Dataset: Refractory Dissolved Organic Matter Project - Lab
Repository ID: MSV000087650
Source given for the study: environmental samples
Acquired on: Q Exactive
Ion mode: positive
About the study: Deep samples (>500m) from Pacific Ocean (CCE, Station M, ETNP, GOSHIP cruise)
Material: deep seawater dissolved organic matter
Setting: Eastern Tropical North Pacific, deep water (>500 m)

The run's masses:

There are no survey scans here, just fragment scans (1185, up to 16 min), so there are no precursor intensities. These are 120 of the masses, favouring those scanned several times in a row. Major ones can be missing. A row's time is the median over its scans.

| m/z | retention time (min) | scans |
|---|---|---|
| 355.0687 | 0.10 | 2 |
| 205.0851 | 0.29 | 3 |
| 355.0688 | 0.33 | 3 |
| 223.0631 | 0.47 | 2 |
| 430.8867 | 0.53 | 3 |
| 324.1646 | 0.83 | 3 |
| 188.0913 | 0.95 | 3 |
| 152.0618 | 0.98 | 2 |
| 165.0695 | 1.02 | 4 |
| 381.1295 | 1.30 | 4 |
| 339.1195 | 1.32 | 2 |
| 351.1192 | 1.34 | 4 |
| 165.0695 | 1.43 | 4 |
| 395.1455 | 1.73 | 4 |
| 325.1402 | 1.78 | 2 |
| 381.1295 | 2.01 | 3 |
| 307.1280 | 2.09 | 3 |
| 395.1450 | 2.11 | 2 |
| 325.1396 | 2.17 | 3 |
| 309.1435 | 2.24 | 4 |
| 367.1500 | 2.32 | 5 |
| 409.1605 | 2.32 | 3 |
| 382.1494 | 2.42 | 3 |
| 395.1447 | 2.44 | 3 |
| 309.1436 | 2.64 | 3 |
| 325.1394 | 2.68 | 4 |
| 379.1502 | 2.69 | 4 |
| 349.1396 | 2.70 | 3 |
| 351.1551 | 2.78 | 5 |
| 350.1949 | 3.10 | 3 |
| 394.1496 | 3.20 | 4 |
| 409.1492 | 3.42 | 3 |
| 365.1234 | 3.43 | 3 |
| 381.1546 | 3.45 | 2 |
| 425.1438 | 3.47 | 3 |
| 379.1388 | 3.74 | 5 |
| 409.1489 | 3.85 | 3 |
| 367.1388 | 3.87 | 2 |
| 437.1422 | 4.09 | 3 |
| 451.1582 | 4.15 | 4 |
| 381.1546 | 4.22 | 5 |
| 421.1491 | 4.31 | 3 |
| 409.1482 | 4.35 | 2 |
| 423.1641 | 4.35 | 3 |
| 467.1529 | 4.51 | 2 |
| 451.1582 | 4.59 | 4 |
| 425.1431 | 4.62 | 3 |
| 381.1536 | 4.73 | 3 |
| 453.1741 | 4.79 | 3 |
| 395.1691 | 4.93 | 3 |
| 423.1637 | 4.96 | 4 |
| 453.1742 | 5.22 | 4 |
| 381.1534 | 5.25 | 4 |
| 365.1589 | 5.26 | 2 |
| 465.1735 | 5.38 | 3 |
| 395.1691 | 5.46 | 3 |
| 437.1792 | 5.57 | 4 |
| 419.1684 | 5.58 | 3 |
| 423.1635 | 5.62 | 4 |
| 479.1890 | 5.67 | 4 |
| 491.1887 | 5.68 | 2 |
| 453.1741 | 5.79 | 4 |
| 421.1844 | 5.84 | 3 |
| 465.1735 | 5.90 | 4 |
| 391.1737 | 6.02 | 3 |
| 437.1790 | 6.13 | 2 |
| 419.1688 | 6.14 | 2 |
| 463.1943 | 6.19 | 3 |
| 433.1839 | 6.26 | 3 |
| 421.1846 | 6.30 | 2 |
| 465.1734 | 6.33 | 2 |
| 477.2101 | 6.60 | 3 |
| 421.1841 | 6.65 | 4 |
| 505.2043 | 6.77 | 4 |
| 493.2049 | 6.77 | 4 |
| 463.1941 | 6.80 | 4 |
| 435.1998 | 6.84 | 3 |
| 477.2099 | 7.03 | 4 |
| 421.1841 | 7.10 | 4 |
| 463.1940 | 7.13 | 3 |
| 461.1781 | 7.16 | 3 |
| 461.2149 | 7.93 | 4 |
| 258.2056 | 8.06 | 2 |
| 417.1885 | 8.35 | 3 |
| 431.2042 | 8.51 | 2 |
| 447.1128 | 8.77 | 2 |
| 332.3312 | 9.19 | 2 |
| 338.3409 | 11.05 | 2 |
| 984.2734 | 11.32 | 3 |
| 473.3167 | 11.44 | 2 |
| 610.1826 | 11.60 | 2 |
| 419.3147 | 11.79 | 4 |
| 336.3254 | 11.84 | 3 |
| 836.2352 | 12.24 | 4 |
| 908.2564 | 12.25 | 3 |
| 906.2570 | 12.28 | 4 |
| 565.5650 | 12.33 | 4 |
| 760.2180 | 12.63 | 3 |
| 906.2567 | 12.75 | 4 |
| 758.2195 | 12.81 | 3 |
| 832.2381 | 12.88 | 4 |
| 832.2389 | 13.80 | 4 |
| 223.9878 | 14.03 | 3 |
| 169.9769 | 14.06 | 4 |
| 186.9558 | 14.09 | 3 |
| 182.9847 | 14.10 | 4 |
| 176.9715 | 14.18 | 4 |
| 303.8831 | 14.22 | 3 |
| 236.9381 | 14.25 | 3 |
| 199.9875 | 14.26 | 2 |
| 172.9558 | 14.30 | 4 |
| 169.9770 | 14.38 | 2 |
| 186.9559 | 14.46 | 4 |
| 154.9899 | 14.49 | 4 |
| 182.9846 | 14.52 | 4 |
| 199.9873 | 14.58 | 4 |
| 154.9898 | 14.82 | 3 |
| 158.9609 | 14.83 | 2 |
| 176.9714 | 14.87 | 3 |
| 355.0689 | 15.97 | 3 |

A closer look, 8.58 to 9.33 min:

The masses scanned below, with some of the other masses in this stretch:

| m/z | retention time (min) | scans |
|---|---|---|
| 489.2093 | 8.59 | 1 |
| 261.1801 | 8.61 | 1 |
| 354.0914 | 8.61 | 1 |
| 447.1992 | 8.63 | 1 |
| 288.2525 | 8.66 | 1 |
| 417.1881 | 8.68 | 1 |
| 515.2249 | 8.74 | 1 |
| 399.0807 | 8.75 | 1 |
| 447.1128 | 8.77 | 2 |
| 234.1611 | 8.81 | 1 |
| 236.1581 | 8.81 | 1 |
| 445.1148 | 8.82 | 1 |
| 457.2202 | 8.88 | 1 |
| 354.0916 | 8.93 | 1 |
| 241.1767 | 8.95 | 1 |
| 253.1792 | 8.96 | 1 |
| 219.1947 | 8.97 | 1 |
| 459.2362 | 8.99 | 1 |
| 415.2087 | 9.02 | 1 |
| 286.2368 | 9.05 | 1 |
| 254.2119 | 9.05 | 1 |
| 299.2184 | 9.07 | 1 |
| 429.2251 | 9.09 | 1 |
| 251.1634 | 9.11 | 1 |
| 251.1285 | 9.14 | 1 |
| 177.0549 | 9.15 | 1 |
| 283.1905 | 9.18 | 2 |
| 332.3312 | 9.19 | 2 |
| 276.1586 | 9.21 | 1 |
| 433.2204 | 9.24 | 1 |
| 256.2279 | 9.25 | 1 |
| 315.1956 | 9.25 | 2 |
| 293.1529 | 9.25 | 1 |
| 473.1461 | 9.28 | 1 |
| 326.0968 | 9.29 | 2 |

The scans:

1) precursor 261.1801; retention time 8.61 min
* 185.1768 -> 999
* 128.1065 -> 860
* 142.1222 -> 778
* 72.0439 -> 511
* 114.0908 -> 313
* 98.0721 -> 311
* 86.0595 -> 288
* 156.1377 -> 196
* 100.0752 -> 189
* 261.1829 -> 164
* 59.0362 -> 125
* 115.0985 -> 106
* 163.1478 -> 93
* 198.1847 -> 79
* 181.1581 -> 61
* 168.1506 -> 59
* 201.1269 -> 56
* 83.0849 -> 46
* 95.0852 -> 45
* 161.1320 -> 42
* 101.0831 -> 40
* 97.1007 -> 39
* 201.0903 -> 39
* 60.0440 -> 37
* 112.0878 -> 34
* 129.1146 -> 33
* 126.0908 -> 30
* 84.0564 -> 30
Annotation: Ion C12H25N2O4+, likely [M+H]+ of C12H24N2O4; structure open.
Annotated peaks:
156.1377 C9H18NO+
142.1222 C8H16NO+
128.1065 C7H14NO+
114.0908 C6H12NO+
100.0752 C5H10NO+
95.0852 C7H11+
86.0595 C4H8NO+
83.0849 C6H11+
72.0439 C3H6NO+

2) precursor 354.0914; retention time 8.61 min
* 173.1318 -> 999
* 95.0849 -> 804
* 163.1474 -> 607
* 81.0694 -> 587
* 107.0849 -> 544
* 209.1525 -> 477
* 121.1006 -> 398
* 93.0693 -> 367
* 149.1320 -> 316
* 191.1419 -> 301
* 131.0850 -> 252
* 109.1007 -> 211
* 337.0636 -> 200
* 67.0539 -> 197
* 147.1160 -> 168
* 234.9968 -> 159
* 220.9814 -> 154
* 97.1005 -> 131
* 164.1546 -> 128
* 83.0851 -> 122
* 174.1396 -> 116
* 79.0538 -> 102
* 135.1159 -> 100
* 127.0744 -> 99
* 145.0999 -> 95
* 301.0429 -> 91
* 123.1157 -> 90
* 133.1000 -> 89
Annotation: Neutral losses: NH3 to 337.0636. Fragments with one fitting formula: 149.1320 C11H17+, 147.1160 C11H15+, 145.0999 C11H13+, 135.1159 C10H15+, 133.1000 C10H13+, 131.0850 C10H11+, 123.1157 C9H15+, 121.1006 C9H13+, 109.1007 C8H13+, 107.0849 C8H11+, 97.1005 C7H13+, 95.0849 C7H11+, 93.0693 C7H9+, 83.0851 C6H11+, 81.0694 C6H9+, 79.0538 C6H7+, 67.0539 C5H7+. Formula candidates: C17H21ClNO3S+, score 0.38.

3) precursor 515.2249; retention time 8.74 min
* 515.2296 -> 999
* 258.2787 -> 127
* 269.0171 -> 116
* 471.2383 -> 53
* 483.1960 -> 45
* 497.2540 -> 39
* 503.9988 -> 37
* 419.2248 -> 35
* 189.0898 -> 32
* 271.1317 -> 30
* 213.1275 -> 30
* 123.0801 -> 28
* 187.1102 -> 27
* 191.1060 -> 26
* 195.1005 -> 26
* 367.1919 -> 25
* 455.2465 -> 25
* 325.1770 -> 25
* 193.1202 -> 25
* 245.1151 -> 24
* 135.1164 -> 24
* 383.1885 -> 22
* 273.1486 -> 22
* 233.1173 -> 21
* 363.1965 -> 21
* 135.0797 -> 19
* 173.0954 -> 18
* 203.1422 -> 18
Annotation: Fragments with one fitting formula: 135.1164 C10H15+, 135.0797 C9H11O+, 123.0801 C8H11O+.

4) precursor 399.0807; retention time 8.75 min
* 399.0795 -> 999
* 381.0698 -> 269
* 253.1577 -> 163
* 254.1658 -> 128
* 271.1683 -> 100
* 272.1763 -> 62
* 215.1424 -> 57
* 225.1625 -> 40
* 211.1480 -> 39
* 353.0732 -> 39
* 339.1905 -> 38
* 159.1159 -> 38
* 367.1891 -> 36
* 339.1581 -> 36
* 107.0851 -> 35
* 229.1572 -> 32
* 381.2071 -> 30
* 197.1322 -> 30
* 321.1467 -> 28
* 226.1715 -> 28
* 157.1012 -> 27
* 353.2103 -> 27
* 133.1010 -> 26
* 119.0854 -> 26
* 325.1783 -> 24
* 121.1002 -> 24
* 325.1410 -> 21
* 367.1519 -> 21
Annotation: Neutral losses: H2O to 381.0698. Fragments with one fitting formula: 159.1159 C12H15+, 157.1012 C12H13+, 133.1010 C10H13+, 121.1002 C9H13+, 119.0854 C9H11+, 107.0851 C8H11+.

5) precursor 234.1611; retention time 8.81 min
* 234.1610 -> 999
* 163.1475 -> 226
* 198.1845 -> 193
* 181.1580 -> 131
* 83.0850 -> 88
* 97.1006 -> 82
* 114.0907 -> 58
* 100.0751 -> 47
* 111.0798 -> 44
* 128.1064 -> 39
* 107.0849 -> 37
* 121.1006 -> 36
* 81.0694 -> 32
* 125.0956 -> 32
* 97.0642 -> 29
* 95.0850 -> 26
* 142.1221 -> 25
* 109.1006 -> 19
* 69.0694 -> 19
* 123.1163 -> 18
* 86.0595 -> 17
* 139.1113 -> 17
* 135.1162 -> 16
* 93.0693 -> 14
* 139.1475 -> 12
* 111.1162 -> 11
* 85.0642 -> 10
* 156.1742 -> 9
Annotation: Ion formula probably C12H25ClNO+. A better scan would help confirm this.
Annotated peaks:
234.1610 C12H25ClNO+ (precursor)
198.1845 C12H24NO+ loss of HCl
156.1742 C10H22N+ loss of C2H3ClO
142.1221 C8H16NO+ loss of C4H9Cl
139.1475 C10H19+ loss of C2H6ClNO
128.1064 C7H14NO+
125.0956 C8H13O+
123.1163 C9H15+
121.1006 C9H13+
114.0907 C6H12NO+
111.1162 C8H15+
111.0798 C7H11O+
109.1006 C8H13+
107.0849 C8H11+
100.0751 C5H10NO+
97.1006 C7H13+
97.0642 C6H9O+
95.0850 C7H11+
93.0693 C7H9+
86.0595 C4H8NO+
85.0642 C5H9O+
83.0850 C6H11+
81.0694 C6H9+
69.0694 C5H9+

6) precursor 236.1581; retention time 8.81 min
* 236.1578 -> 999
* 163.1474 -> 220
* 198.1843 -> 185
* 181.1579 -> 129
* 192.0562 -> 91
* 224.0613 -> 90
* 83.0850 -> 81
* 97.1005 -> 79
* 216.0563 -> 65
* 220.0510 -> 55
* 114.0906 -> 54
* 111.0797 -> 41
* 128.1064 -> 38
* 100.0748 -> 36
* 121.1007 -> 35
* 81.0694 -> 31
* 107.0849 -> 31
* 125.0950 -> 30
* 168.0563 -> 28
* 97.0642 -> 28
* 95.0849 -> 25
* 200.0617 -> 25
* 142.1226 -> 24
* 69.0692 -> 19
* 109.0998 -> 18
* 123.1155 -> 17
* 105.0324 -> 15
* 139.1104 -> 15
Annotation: Fragments with one fitting formula: 163.1474 C12H19+, 128.1064 C7H14NO+, 114.0906 C6H12NO+, 69.0692 C5H9+.

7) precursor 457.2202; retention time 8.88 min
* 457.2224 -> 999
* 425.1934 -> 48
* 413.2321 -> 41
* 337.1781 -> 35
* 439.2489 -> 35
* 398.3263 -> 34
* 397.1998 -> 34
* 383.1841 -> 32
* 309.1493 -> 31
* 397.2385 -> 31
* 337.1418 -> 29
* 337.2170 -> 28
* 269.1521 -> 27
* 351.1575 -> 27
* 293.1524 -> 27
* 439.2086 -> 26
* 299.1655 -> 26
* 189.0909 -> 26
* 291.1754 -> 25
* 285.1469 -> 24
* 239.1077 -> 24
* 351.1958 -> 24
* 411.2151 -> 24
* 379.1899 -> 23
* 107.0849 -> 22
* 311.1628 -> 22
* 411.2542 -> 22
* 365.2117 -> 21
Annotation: Ion C26H33O7+, likely [M+H]+ of C26H32O7; structure open.
Annotated peaks:
457.2224 C26H33O7+ (precursor)
439.2086 C26H31O6+ loss of H2O
425.1934 C25H29O6+ loss of CH4O
413.2321 C25H33O5+ loss of CO2
411.2151 C25H31O5+ loss of CH2O2
397.1998 C24H29O5+ loss of C2H4O2
383.1841 C23H27O5+ loss of C3H6O2
379.1899 C24H27O4+ loss of C2H6O3
351.1575 C22H23O4+
337.1781 C22H25O3+
337.1418 C21H21O4+
311.1628 C20H23O3+
293.1524 C20H21O2+
285.1469 C18H21O3+
269.1521 C18H21O2+
189.0909 C12H13O2+
107.0849 C8H11+
Chance of each structure for C26H32O7 [M+H]+:
Berkeleydione, C=C1C2(C)CC3C(C)=C4CC(=O)OC(C)(C)C4=CCC3(C)C1(C(=O)OC)C(=O)C(C)(O)C2=O, p=38%
Dhilirolide F, C=C1C2(C)CC3C(C)=C4CC(=O)OC(C)(C)C4=CCC3(C)C1(C(=O)OC)C(O)(C(C)=O)C2=O, p=7%
not listed, p=55%

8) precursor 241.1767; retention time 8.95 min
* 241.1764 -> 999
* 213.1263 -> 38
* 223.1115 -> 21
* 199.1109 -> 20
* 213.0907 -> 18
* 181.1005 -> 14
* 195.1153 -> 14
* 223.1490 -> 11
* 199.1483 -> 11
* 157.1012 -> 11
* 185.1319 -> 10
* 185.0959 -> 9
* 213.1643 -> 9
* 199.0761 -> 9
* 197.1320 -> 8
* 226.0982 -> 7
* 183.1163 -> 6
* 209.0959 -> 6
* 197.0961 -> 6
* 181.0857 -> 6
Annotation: Ion formula C12H26NaO3+; adduct and structure open. This ion alone may not settle the call.

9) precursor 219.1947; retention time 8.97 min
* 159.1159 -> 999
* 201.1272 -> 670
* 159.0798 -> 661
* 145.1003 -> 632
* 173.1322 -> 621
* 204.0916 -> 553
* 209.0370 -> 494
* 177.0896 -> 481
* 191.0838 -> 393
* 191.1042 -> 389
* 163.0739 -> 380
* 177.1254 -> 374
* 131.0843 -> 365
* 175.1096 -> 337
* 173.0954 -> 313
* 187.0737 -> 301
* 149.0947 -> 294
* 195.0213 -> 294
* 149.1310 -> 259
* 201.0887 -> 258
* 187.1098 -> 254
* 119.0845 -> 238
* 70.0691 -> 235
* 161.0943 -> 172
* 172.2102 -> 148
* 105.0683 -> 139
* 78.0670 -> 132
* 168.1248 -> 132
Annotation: Ion formula probably C12H27O3+. A better scan would help confirm this.

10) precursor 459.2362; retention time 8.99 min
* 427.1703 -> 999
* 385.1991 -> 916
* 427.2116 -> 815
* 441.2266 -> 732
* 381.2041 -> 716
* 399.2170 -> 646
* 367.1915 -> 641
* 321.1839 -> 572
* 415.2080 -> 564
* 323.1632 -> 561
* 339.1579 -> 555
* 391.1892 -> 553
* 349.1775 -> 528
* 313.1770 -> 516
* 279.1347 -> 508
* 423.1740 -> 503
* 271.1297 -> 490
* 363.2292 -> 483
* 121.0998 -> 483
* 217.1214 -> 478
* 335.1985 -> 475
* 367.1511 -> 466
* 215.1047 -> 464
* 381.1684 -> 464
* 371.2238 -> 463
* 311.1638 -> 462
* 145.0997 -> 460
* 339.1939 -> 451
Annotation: Ion formula C26H35O7+; adduct and structure open.
Annotated peaks:
441.2266 C26H33O6+ loss of H2O
415.2080 C24H31O6+ loss of C2H4O
391.1892 C25H27O4+
385.1991 C23H29O5+ loss of C3H6O2
381.2041 C24H29O4+ loss of C2H6O3
381.1684 C23H25O5+
363.2292 C25H31O2+ loss of CH4O5
349.1775 C23H25O3+
339.1939 C22H27O3+
339.1579 C21H23O4+
335.1985 C23H27O2+
323.1632 C21H23O3+
321.1839 C22H25O2+
311.1638 C20H23O3+
217.1214 C14H17O2+
145.0997 C11H13+
121.0998 C9H13+
Chance of each structure for C26H34O7 [M+H]+:
COC(=O)C12C(=O)C(C)(O)C(=O)C1(C)C(C)=CC1C3(C)CCC(=O)C(C)(C)C3C(=O)CC12C, p=15%
Berkeleyone B, C=C1C2(C)CC3C4(C)CCC(=O)OC(C)(C)C4=CCC3(C)C1(C(=O)OC)C(=O)C(C)(O)C2=O, p=12%
Berkeleytrione, C=C1C2(C)CC3C4(C)C(=CCC3(C)C1(C(=O)OC)C(=O)C(C)(O)C2=O)C(C)(C)C(=O)CC4O, p=4%
not listed, p=69%

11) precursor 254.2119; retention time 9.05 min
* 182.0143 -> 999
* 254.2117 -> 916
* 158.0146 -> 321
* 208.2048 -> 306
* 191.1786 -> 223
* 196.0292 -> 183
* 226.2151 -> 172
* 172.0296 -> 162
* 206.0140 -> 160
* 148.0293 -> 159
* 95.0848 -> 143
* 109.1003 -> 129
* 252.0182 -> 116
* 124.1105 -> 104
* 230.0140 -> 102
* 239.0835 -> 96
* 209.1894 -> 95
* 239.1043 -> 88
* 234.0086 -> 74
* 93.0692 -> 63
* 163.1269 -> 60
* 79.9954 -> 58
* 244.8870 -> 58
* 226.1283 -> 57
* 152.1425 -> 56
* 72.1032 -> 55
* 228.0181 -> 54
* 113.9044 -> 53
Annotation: Ion formula C15H28NO2+; adduct and structure open. A better scan would help confirm this.

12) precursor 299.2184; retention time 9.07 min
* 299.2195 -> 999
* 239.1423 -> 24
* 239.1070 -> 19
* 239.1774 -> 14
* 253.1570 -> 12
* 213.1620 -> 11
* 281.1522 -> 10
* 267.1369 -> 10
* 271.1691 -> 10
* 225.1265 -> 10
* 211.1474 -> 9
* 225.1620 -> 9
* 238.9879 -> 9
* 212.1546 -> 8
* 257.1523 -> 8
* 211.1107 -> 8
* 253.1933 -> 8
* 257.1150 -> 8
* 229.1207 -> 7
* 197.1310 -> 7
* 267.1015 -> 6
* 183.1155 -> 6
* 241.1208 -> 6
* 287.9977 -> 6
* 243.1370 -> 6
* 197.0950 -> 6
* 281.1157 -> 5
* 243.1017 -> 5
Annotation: Ion formula C15H32NaO4+; adduct and structure open. This ion alone may not settle the call.

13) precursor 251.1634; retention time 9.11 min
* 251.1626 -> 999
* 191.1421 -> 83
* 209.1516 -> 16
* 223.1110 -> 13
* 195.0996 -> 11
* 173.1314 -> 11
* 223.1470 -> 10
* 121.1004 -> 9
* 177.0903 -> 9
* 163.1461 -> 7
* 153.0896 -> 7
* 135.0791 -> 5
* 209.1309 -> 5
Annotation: Ion C15H23O3+, likely [M+H]+ of C15H22O3; structure open.
Annotated peaks:
251.1626 C15H23O3+ (precursor)
191.1421 C13H19O+ loss of C2H4O2
177.0903 C11H13O2+ loss of C4H10O
173.1314 C13H17+ loss of C2H6O3
153.0896 C9H13O2+ loss of C6H10O
135.0791 C9H11O+
121.1004 C9H13+

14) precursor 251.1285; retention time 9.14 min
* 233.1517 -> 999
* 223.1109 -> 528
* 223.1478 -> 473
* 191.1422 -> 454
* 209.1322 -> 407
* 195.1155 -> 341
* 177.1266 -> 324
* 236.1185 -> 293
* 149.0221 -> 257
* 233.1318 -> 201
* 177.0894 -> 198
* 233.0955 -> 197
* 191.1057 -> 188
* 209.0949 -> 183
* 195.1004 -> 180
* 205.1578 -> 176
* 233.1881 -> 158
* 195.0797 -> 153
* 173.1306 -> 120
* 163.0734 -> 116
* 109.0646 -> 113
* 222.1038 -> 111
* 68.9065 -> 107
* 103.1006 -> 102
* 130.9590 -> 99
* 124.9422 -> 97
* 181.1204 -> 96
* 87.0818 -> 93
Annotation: Ion formula C14H19O4+; adduct and structure open. A better scan would help confirm this.

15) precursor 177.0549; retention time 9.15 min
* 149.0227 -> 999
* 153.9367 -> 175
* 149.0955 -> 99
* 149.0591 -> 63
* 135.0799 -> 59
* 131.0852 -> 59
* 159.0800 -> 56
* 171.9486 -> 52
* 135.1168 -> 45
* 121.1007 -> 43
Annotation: Ion formula probably C10H9O3+.
Annotated peaks:
149.0591 C9H9O2+ loss of CO
149.0227 C8H5O3+ loss of C2H4
Chance of each structure for C10H10O4 [M+H-H2O]+:
Monoethyl phthalate, CCOC(=O)c1ccccc1C(=O)O, p=12%
not listed, p=88%

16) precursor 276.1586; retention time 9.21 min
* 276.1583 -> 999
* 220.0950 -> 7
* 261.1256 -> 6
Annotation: Ion C16H22NO3+, likely [M+H]+ of C16H21NO3; structure open.
Annotated peaks:
276.1583 C16H22NO3+ (precursor)
220.0950 C12H14NO3+ loss of C4H8

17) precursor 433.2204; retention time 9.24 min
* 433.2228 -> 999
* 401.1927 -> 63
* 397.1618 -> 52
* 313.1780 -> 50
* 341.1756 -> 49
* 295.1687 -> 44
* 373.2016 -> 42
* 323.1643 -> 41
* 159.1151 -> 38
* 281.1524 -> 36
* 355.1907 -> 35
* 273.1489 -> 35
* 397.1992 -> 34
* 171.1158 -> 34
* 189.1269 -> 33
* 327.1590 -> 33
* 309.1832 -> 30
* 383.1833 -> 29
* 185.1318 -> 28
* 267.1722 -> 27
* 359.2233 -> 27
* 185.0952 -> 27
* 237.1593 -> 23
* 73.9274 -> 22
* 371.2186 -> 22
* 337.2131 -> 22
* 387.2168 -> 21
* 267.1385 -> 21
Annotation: Ion formula probably C24H33O7+.
Annotated peaks:
433.2228 C24H33O7+ (precursor)
401.1927 C23H29O6+ loss of CH4O
397.1992 C24H29O5+ loss of 2 H2O
383.1833 C23H27O5+
371.2186 C23H31O4+ loss of CH2O3
327.1590 C20H23O4+
313.1780 C20H25O3+
309.1832 C21H25O2+
295.1687 C20H23O2+
281.1524 C19H21O2+
267.1722 C19H23O+
189.1269 C13H17O+
185.1318 C14H17+
185.0952 C13H13O+
171.1158 C13H15+

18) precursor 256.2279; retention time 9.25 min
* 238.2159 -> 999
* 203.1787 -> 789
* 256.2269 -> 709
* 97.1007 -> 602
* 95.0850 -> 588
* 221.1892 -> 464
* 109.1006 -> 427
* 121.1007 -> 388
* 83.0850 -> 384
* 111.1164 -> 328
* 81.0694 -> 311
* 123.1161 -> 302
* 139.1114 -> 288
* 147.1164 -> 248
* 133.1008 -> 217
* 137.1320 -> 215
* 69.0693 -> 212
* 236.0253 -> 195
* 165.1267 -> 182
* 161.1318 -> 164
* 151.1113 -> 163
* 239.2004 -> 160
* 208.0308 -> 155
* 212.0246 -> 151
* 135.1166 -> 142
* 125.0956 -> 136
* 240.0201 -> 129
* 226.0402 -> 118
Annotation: Ion formula C15H30NO2+; adduct and structure open.
Annotated peaks:
256.2269 C15H30NO2+ (precursor)
239.2004 C15H27O2+ loss of NH3
238.2159 C15H28NO+ loss of H2O
221.1892 C15H25O+ loss of H2O + NH3
203.1787 C15H23+ loss of 2 H2O + NH3
161.1318 C12H17+
139.1114 C9H15O+
137.1320 C10H17+
135.1166 C10H15+
133.1008 C10H13+
125.0956 C8H13O+
123.1161 C9H15+
121.1007 C9H13+
111.1164 C8H15+
109.1006 C8H13+
97.1007 C7H13+
95.0850 C7H11+
83.0850 C6H11+
81.0694 C6H9+
69.0693 C5H9+

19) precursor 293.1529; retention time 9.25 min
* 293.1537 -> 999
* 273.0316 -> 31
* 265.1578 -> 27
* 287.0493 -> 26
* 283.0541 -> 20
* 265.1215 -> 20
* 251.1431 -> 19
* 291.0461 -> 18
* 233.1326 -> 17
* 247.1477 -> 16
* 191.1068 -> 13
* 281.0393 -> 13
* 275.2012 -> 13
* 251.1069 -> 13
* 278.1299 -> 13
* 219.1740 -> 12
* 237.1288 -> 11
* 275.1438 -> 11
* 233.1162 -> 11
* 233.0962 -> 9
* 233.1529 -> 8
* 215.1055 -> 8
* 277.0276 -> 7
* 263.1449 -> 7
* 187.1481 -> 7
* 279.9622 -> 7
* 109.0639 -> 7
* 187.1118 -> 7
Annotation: Ion formula probably C20H21O2+.

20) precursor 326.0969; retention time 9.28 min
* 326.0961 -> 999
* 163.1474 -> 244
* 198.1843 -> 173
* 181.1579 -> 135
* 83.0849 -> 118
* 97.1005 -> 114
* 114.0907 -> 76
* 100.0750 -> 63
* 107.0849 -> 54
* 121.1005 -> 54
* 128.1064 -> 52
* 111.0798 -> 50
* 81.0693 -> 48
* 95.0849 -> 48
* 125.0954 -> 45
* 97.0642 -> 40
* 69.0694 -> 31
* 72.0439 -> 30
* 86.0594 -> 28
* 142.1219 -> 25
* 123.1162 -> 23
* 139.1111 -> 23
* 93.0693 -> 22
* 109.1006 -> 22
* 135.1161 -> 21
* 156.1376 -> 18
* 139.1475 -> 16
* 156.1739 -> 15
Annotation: Fragments with one fitting formula: 128.1064 C7H14NO+, 125.0954 C8H13O+, 123.1162 C9H15+, 121.1005 C9H13+, 114.0907 C6H12NO+, 111.0798 C7H11O+, 109.1006 C8H13+, 107.0849 C8H11+, 100.0750 C5H10NO+, 97.1005 C7H13+, 97.0642 C6H9O+, 95.0849 C7H11+, 93.0693 C7H9+, 86.0594 C4H8NO+, 83.0849 C6H11+, 81.0693 C6H9+, 72.0439 C3H6NO+, 69.0694 C5H9+.

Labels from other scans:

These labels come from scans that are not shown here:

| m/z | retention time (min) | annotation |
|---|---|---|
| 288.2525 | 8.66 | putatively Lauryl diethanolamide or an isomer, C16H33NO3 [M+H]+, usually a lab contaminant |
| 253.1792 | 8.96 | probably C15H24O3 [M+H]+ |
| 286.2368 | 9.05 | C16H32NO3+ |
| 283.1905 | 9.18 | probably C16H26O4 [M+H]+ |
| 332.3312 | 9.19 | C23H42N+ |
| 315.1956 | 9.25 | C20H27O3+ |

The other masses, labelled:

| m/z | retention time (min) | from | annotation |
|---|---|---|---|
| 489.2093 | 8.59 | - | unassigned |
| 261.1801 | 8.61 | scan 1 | probably C12H24N2O4 [M+H]+ |
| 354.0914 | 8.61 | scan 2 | unassigned |
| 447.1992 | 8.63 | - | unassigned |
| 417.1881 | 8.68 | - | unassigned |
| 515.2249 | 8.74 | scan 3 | unassigned |
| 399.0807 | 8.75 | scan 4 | unassigned |
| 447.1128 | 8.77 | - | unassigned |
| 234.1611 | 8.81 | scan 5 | tentatively C12H25ClNO+ |
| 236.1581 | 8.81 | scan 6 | unassigned |
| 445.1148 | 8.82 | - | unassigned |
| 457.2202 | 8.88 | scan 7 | probably C26H32O7 [M+H]+ |
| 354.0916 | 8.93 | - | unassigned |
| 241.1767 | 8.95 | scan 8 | probably C12H26NaO3+ |
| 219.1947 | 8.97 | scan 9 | tentatively C12H27O3+ |
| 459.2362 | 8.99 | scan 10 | C26H35O7+ |
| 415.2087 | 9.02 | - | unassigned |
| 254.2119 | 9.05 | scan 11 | probably C15H28NO2+ |
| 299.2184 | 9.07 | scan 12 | probably C15H32NaO4+ |
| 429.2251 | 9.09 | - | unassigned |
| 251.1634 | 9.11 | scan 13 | probably C15H22O3 [M+H]+ |
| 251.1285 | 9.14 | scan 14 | probably C14H19O4+ |
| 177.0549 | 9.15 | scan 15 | tentatively C10H9O3+ |
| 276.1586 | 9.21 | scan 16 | probably C16H21NO3 [M+H]+ |
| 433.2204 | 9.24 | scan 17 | tentatively C24H33O7+ |
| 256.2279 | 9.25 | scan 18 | C15H30NO2+ |
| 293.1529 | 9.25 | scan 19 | tentatively C20H21O2+ |
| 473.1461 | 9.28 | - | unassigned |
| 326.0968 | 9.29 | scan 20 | unassigned |